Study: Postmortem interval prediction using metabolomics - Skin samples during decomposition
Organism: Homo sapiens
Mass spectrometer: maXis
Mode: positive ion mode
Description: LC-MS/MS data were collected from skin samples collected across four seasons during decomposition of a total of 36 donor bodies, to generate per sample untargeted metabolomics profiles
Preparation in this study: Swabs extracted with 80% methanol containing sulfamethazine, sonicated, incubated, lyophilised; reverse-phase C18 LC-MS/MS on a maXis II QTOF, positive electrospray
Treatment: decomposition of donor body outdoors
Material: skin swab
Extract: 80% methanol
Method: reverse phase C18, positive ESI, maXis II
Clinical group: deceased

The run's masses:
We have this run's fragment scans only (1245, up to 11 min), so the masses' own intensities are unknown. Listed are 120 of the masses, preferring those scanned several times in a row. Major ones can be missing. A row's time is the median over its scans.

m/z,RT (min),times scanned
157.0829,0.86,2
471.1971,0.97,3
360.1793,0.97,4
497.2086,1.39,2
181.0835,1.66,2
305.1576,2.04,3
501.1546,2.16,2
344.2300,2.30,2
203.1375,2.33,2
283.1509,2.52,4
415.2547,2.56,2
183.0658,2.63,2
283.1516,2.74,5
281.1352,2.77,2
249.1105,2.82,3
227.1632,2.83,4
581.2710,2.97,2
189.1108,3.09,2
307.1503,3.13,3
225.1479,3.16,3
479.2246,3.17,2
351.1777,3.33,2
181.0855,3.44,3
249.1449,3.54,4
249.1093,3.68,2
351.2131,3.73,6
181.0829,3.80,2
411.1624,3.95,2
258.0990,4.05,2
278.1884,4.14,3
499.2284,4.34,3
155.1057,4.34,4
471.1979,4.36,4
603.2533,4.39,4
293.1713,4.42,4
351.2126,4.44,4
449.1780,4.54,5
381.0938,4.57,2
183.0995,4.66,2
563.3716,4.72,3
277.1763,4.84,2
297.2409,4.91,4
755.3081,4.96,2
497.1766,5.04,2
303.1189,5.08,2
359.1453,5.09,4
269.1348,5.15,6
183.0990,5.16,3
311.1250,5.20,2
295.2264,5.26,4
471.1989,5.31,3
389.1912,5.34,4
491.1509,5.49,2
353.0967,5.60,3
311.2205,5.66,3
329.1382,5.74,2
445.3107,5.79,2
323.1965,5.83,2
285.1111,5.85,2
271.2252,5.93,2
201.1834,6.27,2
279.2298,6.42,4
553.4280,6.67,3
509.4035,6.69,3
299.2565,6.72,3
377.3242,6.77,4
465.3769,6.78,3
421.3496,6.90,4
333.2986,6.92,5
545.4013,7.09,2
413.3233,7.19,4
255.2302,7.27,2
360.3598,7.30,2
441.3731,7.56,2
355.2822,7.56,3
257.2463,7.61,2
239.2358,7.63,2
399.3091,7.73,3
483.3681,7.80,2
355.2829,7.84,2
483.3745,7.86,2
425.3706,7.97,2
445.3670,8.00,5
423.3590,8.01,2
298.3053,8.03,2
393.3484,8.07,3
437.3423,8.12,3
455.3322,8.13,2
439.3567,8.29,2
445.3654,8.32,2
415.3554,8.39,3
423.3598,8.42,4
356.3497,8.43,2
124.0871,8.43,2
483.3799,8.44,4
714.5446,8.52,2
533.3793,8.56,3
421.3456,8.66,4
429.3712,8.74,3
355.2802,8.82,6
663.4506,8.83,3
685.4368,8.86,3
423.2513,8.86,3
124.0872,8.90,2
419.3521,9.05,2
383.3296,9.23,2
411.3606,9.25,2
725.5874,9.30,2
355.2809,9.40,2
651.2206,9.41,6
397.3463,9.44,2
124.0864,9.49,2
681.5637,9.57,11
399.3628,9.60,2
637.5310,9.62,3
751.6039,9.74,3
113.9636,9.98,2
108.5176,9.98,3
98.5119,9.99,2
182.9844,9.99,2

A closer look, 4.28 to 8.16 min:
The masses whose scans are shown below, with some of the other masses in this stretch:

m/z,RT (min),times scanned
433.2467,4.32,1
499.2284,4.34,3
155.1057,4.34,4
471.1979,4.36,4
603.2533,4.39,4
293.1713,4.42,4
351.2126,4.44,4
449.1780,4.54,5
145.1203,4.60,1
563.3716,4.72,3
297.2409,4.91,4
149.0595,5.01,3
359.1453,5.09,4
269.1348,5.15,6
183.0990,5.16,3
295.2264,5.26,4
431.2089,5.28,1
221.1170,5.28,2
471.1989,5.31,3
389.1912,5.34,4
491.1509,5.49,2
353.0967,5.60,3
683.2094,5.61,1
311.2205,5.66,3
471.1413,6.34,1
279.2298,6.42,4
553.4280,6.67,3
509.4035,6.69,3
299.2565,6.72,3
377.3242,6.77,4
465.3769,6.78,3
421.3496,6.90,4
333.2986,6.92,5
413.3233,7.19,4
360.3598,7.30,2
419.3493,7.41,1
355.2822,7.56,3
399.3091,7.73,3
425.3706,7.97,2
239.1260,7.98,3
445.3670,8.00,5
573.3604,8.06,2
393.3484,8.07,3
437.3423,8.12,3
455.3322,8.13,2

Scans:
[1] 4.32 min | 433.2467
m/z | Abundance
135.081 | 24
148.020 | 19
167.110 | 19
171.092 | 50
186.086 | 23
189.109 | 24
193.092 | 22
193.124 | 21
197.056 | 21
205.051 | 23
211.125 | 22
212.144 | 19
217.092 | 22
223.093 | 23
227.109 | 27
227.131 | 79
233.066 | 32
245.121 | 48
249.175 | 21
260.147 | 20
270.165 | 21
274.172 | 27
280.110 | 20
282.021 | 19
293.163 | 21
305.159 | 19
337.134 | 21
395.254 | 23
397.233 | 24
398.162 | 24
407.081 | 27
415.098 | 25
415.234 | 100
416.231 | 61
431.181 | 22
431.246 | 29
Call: Best ion formula, uncertain: C21H37O9+. This scan alone may not settle the call. Much of the strong signal is not assigned to this ion.

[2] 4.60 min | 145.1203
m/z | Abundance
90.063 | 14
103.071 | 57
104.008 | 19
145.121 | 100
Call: Composition C8H17O2+; not identified further. This scan alone may not settle the call.

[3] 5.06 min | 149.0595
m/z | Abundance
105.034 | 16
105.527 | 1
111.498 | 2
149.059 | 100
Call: Composition C9H9O2+; not identified further. This scan alone may not settle the call. (p = 0.98).
Peak formulas, by exact mass:
- 105.034 = C7H5O+
- 149.059 = C9H9O2+ precursor
Ranked candidates:
- Cinnamic acid, O=C(O)C=Cc1ccccc1 as [M+H]+, p=0.21
- Vinyl benzoate, C=COC(=O)c1ccccc1 as [M+H]+, p=0.07
- 2-Hydroxyethyl benzoate, O=C(OCCO)c1ccccc1 as [M+H-H2O]+, p=0.05
- 2-phenyl-1,3-dioxolan-2-ol, OC1(c2ccccc2)OCCO1 as [M+H-H2O]+, p=0.03
- not listed, p=0.64

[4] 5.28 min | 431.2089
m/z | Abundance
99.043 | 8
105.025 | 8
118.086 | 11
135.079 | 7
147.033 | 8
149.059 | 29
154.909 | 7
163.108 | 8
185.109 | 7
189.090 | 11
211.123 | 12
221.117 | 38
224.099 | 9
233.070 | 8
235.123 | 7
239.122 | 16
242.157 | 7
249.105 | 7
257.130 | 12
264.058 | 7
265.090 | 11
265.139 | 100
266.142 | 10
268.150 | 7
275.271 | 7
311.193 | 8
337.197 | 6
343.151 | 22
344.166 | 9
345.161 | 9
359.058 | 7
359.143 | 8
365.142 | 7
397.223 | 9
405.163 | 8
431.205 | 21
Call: By mass alone: 118.086 C5H12NO2+. Ranked ion formulas (unconfirmed): C22H31N4O3S+ 0.08.

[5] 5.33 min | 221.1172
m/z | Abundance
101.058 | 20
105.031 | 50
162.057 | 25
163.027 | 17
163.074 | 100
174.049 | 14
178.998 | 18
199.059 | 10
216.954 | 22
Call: Composition C13H17O3+; not identified further. This scan alone may not settle the call.

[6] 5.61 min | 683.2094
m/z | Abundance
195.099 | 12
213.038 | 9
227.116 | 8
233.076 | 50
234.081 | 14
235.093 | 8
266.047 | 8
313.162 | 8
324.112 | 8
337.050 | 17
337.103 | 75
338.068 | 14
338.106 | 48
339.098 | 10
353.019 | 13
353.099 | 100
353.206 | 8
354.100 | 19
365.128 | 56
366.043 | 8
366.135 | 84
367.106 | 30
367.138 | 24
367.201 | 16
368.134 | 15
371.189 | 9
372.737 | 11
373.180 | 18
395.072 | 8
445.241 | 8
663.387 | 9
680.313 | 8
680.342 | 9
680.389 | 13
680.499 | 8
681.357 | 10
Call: Likely formula C18H18O6 ([2M+Na]+, ion C36H36NaO12+). Another ion of the same compound would help confirm this. (p = 0.84).
Peak formulas, by exact mass:
- 195.099 = C9H16NaO3+
- 233.076 = C11H14NaO4+
- 235.093 = C11H16NaO4+
- 339.098 = C21H16NaO3+
- 367.201 = C25H28NaO+
- 395.072 = C19H16NaO8+
- 445.241 = C29H33O4+

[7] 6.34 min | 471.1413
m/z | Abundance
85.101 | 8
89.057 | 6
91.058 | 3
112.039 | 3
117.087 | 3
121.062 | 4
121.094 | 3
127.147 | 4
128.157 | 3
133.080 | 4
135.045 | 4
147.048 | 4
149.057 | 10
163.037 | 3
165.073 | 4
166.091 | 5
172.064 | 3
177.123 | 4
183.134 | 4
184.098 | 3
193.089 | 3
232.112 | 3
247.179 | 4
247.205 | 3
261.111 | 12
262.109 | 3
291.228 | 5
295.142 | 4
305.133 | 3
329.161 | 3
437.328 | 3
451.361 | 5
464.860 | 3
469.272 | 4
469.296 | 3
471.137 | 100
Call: By mass alone: 127.147 C9H19+, 85.101 C6H13+.

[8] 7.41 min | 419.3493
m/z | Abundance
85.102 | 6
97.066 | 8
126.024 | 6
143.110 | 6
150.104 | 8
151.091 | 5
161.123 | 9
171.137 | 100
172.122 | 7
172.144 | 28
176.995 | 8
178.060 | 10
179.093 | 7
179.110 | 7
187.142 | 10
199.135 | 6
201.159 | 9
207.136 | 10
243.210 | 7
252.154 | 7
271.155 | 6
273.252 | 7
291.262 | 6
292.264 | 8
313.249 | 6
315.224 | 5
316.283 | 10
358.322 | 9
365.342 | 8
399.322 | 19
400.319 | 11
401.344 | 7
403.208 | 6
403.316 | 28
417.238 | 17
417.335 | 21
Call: By mass alone: 85.102 C6H13+. Ranked ion formulas (unconfirmed): C27H47O3+ 0.48.

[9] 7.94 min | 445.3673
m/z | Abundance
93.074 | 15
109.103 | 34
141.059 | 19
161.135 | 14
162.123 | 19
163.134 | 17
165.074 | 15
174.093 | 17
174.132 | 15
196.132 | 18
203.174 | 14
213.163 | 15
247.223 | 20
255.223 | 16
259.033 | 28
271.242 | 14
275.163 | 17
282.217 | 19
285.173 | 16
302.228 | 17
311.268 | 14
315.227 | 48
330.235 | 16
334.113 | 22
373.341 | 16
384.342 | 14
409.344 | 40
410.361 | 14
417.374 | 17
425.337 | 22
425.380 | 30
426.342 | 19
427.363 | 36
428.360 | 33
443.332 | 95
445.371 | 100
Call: Best ion formula, uncertain: C29H49O3+. Much of the strong signal is not assigned to this ion.

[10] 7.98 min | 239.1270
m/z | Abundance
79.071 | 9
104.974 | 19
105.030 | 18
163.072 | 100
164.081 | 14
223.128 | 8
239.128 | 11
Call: Best ion formula, uncertain: C13H19O4+. This scan alone may not settle the call. Much of the strong signal is not assigned to this ion.

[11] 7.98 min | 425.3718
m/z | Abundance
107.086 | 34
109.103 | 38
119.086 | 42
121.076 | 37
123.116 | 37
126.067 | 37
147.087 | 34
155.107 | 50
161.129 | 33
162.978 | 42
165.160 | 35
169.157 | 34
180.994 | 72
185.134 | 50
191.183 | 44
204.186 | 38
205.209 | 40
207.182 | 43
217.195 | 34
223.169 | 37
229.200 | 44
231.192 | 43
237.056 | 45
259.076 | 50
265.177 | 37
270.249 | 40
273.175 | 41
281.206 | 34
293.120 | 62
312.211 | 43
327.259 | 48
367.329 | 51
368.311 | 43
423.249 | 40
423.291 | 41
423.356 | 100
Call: Best ion formula, uncertain: C30H49O+. This scan alone may not settle the call. Much of the strong signal is not assigned to this ion.

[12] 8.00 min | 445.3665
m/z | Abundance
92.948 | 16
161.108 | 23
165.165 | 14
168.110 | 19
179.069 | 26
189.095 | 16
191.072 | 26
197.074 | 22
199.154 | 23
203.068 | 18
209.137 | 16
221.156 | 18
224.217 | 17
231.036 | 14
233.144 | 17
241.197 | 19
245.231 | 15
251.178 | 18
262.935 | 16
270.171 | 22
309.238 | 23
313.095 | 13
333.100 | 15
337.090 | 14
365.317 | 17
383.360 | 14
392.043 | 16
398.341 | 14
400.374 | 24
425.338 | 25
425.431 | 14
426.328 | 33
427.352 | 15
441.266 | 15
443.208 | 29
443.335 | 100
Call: Best ion formula, uncertain: C29H49O3+. This scan alone may not settle the call. Much of the strong signal is not assigned to this ion.

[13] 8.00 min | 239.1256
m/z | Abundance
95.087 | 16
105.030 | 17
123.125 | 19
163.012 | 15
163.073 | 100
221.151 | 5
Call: Composition C13H19O4+; not identified further. This scan alone may not settle the call. Much of the strong signal is not assigned to this ion.

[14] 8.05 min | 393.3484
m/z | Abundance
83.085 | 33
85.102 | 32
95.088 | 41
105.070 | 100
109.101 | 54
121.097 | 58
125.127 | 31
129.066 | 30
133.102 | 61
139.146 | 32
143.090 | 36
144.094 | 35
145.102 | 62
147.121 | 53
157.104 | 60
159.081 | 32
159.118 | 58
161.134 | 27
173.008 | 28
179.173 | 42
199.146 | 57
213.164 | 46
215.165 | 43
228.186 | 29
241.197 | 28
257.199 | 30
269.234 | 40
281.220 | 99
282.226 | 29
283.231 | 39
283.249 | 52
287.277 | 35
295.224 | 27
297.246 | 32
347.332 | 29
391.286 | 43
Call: By mass alone: 145.102 C11H13+, 133.102 C10H13+, 105.070 C8H9+, 85.102 C6H13+, 83.085 C6H11+. Ranked ion formulas (unconfirmed): C24H45N2O2+ 0.16.

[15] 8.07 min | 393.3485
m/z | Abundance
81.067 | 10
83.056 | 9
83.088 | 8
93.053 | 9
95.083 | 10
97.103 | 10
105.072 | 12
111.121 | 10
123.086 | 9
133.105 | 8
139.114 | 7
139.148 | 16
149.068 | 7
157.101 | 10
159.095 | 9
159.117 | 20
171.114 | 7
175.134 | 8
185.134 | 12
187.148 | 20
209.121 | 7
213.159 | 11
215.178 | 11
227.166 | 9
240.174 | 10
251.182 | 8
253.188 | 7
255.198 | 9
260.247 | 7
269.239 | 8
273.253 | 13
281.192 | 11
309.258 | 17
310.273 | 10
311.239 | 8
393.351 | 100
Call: Best ion formula, uncertain: C29H45+. This scan alone may not settle the call.

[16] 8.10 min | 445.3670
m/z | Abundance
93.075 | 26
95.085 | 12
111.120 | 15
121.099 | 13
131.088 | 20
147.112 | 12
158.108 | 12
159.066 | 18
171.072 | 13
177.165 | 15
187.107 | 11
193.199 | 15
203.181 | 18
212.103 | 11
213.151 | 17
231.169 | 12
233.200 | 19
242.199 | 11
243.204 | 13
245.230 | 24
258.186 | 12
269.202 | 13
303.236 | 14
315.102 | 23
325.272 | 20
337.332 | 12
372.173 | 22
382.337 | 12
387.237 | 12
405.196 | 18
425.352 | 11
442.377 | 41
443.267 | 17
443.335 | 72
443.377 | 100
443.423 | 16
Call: Best ion formula, uncertain: C29H49O3+. This scan alone may not settle the call. Much of the strong signal is not assigned to this ion.

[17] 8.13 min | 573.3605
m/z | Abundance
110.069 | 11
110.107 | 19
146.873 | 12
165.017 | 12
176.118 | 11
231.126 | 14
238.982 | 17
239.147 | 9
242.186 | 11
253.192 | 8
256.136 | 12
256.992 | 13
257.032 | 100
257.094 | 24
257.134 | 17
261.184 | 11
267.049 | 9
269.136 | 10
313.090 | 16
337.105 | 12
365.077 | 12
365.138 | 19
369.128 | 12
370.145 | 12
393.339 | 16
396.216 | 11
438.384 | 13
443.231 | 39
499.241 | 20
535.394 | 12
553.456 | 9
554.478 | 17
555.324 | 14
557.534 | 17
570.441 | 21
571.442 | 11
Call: Best ion formula, uncertain: C30H53O10+. This scan alone may not settle the call.

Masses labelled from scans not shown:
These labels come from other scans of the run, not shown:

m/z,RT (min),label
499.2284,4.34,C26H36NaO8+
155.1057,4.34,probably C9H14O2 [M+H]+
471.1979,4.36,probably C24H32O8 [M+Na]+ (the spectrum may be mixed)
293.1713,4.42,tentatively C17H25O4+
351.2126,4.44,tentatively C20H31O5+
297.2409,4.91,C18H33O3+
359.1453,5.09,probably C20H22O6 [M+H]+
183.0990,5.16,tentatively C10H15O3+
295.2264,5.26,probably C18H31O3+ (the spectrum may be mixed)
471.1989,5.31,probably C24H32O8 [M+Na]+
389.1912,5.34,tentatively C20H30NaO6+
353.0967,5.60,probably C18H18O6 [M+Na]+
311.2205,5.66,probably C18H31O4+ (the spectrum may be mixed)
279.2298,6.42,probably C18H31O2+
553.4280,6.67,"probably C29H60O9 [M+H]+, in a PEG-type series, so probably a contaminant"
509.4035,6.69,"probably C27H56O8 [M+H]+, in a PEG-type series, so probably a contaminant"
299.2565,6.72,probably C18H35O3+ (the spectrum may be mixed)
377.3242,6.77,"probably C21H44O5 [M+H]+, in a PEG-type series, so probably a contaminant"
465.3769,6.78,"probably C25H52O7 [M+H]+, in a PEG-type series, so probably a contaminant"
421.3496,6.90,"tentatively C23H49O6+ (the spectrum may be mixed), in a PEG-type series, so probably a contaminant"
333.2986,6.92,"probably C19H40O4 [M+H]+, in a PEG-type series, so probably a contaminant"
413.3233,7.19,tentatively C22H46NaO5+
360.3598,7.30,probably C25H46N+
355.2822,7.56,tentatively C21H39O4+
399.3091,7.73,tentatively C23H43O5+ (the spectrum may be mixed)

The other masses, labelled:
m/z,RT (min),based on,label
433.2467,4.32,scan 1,tentatively C21H37O9+ (the spectrum may be mixed)
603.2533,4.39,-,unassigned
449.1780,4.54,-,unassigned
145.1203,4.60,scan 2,probably C8H17O2+
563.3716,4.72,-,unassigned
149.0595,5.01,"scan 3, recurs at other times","probably C9H9O2+ (perhaps background, or a peak's tail)"
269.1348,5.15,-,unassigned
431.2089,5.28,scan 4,unassigned
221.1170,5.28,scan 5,probably C13H17O3+
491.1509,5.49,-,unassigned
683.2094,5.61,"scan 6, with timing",probably [2M+Na]+ of the molecule that gives 353.0967 (C18H18O6)
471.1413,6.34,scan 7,unassigned
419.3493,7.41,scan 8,unassigned
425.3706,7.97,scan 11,tentatively C30H49O+ (the spectrum may be mixed)
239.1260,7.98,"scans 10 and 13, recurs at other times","tentatively C13H19O4+ (the spectrum may be mixed) (perhaps background, or a peak's tail)"
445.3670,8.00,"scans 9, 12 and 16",tentatively C29H49O3+ (the spectrum may be mixed)
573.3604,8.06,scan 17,tentatively C30H53O10+
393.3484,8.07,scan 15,tentatively C29H45+
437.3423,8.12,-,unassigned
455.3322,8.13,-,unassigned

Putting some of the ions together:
- At 5.60 min, 2 masses probably come from one molecule, C18H18O6: 353.0967 [M+Na]+ and 683.2094 [2M+Na]+.